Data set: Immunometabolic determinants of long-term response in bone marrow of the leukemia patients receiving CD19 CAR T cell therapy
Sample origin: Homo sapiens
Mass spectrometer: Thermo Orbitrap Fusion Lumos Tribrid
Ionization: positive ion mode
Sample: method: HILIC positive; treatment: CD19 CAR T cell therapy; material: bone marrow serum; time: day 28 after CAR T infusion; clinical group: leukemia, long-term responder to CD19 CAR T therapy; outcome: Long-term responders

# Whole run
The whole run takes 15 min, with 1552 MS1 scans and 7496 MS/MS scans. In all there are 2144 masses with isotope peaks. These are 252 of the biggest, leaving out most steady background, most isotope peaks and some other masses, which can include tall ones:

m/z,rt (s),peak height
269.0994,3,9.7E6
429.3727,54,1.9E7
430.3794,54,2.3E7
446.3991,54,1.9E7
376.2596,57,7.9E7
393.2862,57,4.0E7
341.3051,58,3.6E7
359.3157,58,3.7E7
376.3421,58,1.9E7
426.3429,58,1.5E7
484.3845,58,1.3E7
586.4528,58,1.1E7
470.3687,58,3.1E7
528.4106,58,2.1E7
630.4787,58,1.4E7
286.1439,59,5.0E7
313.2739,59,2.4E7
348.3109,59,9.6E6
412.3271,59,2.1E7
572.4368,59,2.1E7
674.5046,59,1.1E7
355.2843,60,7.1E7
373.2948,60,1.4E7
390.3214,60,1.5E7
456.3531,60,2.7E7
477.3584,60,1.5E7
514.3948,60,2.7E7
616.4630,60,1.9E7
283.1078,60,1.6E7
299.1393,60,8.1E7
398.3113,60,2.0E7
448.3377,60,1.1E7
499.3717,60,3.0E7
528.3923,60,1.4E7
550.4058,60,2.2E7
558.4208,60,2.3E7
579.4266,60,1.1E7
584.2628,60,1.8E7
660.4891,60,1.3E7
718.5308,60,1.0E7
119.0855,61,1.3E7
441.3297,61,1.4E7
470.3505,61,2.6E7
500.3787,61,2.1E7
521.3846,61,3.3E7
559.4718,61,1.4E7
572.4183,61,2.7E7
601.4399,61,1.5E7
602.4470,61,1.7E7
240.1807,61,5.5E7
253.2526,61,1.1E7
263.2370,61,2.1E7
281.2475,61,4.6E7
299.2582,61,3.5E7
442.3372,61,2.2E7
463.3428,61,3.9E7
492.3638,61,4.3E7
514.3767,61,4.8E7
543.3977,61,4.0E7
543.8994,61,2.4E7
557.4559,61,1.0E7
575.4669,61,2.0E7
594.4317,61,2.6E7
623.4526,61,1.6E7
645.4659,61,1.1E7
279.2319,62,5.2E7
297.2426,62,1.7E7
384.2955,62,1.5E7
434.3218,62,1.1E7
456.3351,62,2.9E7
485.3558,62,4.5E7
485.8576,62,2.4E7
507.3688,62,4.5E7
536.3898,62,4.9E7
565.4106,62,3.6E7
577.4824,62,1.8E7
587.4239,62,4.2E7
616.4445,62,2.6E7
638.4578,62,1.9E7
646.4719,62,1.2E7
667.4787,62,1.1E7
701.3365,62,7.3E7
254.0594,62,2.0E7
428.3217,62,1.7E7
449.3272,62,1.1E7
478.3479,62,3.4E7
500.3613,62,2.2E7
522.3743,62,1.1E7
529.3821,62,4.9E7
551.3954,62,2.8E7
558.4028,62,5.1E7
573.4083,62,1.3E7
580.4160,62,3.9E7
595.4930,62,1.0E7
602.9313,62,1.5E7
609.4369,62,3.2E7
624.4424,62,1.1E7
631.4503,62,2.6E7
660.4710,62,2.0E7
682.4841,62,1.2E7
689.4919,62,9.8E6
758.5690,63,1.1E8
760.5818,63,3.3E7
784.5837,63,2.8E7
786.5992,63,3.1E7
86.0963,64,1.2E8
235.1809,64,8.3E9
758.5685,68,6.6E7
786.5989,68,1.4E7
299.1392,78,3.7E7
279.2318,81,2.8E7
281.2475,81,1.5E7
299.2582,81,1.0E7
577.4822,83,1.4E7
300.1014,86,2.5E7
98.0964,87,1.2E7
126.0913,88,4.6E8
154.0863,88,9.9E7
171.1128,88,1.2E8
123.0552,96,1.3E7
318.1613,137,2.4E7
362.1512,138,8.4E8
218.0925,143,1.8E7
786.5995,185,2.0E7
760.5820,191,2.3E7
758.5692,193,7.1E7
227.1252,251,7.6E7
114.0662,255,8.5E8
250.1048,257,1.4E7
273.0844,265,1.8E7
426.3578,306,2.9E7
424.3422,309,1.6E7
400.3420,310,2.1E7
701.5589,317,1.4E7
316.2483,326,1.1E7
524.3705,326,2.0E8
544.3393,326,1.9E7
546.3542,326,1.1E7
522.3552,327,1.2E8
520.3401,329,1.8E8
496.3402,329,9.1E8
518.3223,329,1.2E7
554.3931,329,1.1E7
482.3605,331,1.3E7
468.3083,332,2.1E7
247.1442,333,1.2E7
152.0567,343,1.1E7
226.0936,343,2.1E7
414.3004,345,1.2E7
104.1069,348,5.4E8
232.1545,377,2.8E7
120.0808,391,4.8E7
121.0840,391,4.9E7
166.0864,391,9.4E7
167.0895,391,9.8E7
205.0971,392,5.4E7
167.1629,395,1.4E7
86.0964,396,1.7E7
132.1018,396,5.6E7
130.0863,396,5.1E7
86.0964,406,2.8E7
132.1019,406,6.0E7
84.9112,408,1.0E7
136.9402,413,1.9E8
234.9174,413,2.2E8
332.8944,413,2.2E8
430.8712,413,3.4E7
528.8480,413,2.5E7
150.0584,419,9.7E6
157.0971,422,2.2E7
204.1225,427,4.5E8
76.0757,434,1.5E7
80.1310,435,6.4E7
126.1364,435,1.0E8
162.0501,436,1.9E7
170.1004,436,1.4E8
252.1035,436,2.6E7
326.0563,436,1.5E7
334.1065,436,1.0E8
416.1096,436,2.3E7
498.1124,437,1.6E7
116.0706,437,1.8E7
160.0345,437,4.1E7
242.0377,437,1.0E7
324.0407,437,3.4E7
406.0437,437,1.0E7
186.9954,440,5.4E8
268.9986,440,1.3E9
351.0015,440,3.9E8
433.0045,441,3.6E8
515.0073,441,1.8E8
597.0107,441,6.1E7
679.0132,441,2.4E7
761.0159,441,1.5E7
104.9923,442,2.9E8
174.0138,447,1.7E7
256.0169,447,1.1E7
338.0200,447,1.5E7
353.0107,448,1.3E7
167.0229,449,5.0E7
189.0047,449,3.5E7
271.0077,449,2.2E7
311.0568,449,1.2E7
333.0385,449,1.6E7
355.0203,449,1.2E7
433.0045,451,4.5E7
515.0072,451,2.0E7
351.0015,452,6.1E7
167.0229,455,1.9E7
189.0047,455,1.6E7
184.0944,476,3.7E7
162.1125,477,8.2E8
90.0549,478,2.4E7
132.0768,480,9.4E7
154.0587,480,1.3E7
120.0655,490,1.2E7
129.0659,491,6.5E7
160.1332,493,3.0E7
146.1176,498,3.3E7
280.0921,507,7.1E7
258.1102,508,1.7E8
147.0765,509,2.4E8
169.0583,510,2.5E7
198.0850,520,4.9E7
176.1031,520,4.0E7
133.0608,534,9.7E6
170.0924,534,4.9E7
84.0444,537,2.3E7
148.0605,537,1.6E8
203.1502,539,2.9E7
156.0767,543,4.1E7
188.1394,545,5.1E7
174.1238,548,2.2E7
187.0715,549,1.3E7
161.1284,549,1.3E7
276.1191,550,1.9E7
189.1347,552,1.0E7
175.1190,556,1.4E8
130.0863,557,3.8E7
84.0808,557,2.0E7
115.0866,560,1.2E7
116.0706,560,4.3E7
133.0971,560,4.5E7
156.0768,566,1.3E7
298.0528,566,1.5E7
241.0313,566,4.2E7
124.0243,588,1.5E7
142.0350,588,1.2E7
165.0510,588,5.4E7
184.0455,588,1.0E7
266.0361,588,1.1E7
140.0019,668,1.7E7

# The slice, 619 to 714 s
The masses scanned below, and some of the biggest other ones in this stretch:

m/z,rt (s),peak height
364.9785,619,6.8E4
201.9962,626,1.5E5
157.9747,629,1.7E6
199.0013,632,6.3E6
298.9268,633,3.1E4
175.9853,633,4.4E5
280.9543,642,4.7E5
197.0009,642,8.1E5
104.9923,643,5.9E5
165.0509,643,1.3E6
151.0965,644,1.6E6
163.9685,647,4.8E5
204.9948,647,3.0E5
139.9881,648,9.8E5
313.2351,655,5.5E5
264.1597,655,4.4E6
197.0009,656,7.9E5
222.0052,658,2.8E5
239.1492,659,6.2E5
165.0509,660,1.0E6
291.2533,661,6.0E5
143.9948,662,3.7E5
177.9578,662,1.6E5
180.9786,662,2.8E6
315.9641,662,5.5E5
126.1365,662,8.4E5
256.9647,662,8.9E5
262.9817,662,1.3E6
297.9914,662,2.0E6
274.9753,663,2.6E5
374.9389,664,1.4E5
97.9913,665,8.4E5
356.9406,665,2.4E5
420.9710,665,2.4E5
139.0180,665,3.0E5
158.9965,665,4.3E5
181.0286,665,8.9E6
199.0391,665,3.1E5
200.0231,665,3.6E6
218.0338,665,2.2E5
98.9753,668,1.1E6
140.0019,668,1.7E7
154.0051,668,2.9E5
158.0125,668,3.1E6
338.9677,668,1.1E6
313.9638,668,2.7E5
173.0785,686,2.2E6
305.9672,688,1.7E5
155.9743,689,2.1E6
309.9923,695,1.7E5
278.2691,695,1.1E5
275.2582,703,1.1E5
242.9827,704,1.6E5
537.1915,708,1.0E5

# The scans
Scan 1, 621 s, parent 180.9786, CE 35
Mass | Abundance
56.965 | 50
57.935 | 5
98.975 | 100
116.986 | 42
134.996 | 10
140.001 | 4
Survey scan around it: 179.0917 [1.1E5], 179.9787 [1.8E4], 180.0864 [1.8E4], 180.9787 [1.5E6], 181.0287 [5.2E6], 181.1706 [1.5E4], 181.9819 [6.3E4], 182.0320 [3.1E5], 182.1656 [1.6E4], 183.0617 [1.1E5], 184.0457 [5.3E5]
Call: Reads as inorganic or metal-containing ion. The spectrum may be mixed.

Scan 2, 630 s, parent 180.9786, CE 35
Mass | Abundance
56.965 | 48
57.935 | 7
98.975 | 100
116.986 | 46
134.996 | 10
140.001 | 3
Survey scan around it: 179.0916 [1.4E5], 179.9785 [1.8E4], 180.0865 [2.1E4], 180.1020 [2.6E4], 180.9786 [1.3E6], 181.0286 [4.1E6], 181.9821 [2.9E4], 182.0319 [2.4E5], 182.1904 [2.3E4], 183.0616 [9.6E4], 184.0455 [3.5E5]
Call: Reads as inorganic or metal-containing ion. The spectrum may be mixed.

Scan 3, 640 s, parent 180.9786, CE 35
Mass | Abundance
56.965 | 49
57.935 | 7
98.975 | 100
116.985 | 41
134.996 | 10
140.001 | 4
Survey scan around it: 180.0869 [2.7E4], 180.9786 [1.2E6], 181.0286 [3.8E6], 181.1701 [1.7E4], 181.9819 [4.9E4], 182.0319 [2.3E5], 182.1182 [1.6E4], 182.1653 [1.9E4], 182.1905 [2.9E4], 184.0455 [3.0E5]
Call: Reads as inorganic or metal-containing ion. The spectrum may be mixed.

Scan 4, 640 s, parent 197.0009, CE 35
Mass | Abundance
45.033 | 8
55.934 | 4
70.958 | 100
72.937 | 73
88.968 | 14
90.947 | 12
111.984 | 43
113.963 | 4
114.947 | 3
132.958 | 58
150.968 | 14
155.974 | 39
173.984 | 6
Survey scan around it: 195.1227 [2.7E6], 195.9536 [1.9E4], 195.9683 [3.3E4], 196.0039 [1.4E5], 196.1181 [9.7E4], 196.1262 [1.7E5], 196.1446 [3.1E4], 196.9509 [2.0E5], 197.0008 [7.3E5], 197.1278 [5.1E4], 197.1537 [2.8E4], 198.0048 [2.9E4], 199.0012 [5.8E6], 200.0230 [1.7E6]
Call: Reads as inorganic or metal-containing ion.

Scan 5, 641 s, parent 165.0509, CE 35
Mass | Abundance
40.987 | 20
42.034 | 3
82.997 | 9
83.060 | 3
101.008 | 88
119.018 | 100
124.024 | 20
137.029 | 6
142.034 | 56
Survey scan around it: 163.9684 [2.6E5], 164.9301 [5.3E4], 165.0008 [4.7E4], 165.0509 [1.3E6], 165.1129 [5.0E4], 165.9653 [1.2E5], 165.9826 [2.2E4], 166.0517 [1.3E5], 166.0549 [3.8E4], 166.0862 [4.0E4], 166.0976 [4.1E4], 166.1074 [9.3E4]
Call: Probably not a sample metabolite as such: magnesium adduct ion, MgC6H9N2O2+.

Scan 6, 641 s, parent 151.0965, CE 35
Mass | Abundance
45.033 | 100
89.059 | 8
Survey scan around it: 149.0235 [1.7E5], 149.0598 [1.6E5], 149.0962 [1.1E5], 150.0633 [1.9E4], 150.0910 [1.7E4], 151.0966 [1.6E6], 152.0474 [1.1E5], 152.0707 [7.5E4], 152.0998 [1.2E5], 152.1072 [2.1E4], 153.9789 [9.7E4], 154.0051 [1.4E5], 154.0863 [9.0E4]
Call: Likely Triethylene glycol, OCCOCCOCCO (C6H14O4, [M+H]+).
Structure candidates for C6H14O4 [M+H]+, most likely first: Triethylene glycol, OCCOCCOCCO: 0.77; not listed: 0.23
Peak formulas, by exact mass: 89.059 C4H9O2+ (piece *CCOCCO); 45.033 C2H5O+ loss of C4H10O3

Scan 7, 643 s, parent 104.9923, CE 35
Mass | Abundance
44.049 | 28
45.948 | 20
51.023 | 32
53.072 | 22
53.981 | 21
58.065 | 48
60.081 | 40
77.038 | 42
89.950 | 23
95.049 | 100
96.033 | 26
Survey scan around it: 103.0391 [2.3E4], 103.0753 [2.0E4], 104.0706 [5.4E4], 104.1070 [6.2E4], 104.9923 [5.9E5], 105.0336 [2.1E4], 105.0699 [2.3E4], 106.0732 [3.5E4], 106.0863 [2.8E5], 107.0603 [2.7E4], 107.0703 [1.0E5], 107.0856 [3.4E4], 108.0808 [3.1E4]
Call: No confident match or formula.

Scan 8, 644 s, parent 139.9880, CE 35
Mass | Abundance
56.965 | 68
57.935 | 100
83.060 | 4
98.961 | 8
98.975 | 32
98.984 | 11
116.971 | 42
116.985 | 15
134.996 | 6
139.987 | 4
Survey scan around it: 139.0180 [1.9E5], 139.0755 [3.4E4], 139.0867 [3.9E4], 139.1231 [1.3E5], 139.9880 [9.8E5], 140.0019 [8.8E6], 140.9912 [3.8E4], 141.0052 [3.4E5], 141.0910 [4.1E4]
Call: Reads as inorganic or metal-containing ion. The spectrum may be mixed.

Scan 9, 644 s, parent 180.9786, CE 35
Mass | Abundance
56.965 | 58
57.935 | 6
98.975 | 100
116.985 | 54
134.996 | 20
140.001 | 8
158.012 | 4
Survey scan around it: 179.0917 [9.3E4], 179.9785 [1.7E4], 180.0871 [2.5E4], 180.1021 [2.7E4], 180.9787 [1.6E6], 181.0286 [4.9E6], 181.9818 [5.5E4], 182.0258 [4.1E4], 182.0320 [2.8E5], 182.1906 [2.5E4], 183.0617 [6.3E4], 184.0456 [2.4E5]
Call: Probably not a sample metabolite as such: calcium adduct ion, CaC4H3N3O3+. The spectrum may be mixed.

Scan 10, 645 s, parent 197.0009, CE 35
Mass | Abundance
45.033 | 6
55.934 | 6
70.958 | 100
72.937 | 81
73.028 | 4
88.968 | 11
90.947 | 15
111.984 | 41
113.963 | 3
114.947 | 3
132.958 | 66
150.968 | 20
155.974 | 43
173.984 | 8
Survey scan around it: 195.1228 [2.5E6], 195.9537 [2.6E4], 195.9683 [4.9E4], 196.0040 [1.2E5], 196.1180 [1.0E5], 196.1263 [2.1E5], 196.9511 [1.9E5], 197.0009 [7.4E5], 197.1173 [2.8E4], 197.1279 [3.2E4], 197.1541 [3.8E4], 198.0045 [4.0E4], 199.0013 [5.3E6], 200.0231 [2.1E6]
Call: Reads as inorganic or metal-containing ion.

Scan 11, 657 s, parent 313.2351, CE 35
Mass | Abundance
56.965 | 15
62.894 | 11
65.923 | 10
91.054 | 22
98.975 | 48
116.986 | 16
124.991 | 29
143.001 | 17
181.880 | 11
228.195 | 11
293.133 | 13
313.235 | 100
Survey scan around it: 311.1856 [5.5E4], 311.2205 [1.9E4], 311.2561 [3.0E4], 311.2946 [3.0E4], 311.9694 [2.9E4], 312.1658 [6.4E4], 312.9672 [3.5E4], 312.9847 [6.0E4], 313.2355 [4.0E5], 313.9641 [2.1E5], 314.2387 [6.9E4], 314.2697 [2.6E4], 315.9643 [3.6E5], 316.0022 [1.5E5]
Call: Ion formula C16H34NaO4+; adduct and structure open. Another ion of the same compound would help confirm this. Some main peaks are unassigned, so the spectrum may be mixed.

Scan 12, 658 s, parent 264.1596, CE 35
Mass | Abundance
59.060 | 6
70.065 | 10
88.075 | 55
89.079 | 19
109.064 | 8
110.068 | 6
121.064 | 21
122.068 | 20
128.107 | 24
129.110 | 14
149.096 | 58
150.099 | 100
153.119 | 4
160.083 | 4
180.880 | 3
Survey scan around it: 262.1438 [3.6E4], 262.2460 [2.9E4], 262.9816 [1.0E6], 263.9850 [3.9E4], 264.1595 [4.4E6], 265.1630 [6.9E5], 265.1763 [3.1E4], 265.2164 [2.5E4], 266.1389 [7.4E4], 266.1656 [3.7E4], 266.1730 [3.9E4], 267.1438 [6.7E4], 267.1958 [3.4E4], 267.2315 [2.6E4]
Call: Ion C15H22NO3+, likely [M+H]+ of C15H21NO3; structure open.
Structure candidates for C15H21NO3 [M+H]+, most likely first: 1-(4-methoxyphenyl)-2-methyl-2-morpholin-4-ylpropan-1-one, COc1ccc(C(=O)C(C)(C)N2CCOCC2)cc1: 0.27; 1-(3-methoxyphenyl)-2-methyl-2-morpholin-4-ylpropan-1-one, COc1cccc(C(=O)C(C)(C)N2CCOCC2)c1: 0.05; 2-(4-methoxyphenyl)-2-methyl-1-morpholin-4-ylpropan-1-one, COc1ccc(C(C)(C)C(=O)N2CCOCC2)cc1: 0.04; not listed: 0.64
Peak formulas, by exact mass: 149.096 C10H13O+ loss of C5H9NO2; 128.107 C7H14NO+ loss of C8H8O2; 121.064 C8H9O+ loss of C7H13NO2; 109.064 C7H9O+ loss of C8H13NO2; 88.075 C4H10NO+ loss of C11H12O2; 70.065 C4H8N+ loss of C11H14O3

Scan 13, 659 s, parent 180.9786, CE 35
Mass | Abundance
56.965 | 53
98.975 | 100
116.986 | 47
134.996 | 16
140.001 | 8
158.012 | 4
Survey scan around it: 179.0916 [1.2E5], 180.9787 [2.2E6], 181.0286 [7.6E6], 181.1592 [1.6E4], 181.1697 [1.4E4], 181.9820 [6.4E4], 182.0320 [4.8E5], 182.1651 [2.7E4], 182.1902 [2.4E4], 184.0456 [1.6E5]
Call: Reads as inorganic or metal-containing ion. The spectrum may be mixed.

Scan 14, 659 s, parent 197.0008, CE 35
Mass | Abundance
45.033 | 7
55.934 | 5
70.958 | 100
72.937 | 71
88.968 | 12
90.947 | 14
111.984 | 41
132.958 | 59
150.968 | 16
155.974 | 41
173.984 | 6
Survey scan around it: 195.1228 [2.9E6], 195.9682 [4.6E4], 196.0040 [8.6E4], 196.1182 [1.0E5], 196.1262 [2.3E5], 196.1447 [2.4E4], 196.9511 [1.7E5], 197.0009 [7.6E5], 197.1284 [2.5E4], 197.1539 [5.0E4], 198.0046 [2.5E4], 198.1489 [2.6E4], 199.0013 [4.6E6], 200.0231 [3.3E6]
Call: Reads as inorganic or metal-containing ion.

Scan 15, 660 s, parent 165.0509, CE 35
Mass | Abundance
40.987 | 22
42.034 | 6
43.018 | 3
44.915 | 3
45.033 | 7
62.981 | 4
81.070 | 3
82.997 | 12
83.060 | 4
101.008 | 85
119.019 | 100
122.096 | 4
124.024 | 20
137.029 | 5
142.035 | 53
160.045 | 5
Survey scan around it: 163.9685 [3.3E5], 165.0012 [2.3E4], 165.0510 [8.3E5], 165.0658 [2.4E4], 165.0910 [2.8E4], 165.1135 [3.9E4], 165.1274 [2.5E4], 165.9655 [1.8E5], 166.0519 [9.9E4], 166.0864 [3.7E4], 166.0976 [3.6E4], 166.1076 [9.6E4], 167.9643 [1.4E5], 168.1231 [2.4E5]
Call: Probably not a sample metabolite as such: magnesium adduct ion, MgC6H9N2O2+.

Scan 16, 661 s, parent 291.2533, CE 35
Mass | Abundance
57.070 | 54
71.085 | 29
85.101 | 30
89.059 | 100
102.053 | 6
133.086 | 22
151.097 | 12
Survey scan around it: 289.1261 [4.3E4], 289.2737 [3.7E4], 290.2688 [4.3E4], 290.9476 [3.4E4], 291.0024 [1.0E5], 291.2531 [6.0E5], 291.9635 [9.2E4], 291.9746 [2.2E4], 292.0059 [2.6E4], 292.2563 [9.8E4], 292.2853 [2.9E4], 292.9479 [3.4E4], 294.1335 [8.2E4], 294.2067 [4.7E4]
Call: Likely 2-[2-(2-decoxyethoxy)ethoxy]ethanol, CCCCCCCCCCOCCOCCOCCO or a close isomer (C16H34O4, [M+H]+). Class: Organooxygen compounds.
Peak formulas, by exact mass: 151.097 C6H15O4+ loss of C10H20; 85.101 C6H13+; 71.085 C5H11+; 57.070 C4H9+

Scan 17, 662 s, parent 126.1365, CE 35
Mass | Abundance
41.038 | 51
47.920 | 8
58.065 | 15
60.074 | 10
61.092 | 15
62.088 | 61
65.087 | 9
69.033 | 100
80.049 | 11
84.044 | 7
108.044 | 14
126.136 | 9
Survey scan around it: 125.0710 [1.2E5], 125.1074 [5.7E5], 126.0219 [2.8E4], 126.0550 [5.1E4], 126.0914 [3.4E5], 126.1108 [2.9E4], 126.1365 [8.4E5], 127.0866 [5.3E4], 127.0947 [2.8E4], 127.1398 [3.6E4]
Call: No annotation.

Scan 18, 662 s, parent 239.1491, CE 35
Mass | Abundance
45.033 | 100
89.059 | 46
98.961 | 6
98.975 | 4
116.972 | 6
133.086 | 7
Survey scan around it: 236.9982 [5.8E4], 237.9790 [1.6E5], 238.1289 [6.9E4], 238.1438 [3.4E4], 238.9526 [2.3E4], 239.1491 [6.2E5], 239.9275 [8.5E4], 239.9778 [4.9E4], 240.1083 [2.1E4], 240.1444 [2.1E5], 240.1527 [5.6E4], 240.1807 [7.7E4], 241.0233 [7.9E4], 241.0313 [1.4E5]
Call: Likely pentaethylene glycol, OCCOCCOCCOCCOCCO or a close isomer (C10H22O6, [M+H]+). Class: Organooxygen compounds.
Structure candidates for C10H22O6 [M+H]+, most likely first: pentaethylene glycol, OCCOCCOCCOCCOCCO: 0.49; not listed: 0.51
Peak formulas, by exact mass: 133.086 C6H13O3+ loss of C4H10O3; 89.059 C4H9O2+ loss of C6H14O4; 45.033 C2H5O+ loss of C8H18O5

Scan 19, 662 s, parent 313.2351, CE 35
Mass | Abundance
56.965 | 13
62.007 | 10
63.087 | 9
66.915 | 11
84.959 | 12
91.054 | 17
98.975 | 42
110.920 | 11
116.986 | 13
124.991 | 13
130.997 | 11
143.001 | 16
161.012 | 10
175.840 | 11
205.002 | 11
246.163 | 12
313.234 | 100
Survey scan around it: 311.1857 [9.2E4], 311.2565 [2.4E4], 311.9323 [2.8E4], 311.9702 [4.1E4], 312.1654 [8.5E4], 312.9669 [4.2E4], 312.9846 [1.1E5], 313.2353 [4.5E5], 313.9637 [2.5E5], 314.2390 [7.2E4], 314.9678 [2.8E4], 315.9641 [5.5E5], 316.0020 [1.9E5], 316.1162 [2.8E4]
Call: Ion formula C16H34NaO4+; adduct and structure open. Another ion of the same compound would help confirm this. Some main peaks are unassigned, so the spectrum may be mixed.

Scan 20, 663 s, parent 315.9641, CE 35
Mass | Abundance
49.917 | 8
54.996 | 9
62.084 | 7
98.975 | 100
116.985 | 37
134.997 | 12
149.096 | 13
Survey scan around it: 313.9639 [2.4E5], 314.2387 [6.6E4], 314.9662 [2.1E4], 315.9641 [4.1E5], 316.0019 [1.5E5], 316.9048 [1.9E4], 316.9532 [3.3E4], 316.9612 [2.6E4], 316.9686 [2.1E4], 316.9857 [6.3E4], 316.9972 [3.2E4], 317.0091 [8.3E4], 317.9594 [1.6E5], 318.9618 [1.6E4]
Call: Reads as inorganic or metal-containing ion.

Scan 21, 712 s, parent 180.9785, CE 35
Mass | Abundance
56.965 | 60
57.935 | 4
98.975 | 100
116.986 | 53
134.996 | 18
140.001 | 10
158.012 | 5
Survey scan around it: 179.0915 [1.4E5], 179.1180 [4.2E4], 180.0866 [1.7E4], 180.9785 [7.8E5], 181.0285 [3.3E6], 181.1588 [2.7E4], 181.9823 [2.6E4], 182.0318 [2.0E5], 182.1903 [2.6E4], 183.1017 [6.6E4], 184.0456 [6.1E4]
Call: Reads as inorganic or metal-containing ion. The spectrum may be mixed.

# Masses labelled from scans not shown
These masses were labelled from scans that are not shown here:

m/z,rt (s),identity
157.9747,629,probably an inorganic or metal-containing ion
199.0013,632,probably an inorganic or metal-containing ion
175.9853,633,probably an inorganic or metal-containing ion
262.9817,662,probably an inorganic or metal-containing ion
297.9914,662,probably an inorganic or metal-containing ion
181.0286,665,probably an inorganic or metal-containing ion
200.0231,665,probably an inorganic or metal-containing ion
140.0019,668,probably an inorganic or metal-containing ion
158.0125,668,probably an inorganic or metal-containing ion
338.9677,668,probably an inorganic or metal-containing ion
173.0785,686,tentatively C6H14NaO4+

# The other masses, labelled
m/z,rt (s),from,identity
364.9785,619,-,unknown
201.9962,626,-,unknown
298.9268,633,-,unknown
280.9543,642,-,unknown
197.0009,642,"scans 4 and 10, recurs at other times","probably an inorganic or metal-containing ion (perhaps background, or a peak's tail)"
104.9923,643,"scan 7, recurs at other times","unknown (perhaps background, or a peak's tail)"
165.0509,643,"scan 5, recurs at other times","probably a magnesium adduct ion (perhaps background, or a peak's tail)"
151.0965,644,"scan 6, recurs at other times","likely Triethylene glycol, C6H14O4 [M+H]+, usually a lab contaminant (perhaps background, or a peak's tail)"
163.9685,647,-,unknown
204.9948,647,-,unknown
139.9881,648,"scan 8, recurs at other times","probably an inorganic or metal-containing ion (perhaps background, or a peak's tail)"
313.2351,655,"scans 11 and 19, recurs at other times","probably C16H34NaO4+ (the spectrum may be mixed) (perhaps background, or a peak's tail)"
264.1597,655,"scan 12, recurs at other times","probably C15H21NO3 [M+H]+ (perhaps background, or a peak's tail)"
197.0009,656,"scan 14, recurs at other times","probably an inorganic or metal-containing ion (perhaps background, or a peak's tail)"
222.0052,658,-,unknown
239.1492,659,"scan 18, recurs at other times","likely pentaethylene glycol or an isomer, C10H22O6 [M+H]+, usually a lab contaminant (perhaps background, or a peak's tail)"
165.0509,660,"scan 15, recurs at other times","probably a magnesium adduct ion (perhaps background, or a peak's tail)"
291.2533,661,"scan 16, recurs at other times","likely 2-[2-(2-decoxyethoxy)ethoxy]ethanol or an isomer, C16H34O4 [M+H]+, usually a lab contaminant (perhaps background, or a peak's tail)"
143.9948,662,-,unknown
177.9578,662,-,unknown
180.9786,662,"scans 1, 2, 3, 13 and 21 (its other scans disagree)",probably an inorganic or metal-containing ion
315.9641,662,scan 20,probably an inorganic or metal-containing ion
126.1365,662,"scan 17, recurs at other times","unknown (perhaps background, or a peak's tail)"
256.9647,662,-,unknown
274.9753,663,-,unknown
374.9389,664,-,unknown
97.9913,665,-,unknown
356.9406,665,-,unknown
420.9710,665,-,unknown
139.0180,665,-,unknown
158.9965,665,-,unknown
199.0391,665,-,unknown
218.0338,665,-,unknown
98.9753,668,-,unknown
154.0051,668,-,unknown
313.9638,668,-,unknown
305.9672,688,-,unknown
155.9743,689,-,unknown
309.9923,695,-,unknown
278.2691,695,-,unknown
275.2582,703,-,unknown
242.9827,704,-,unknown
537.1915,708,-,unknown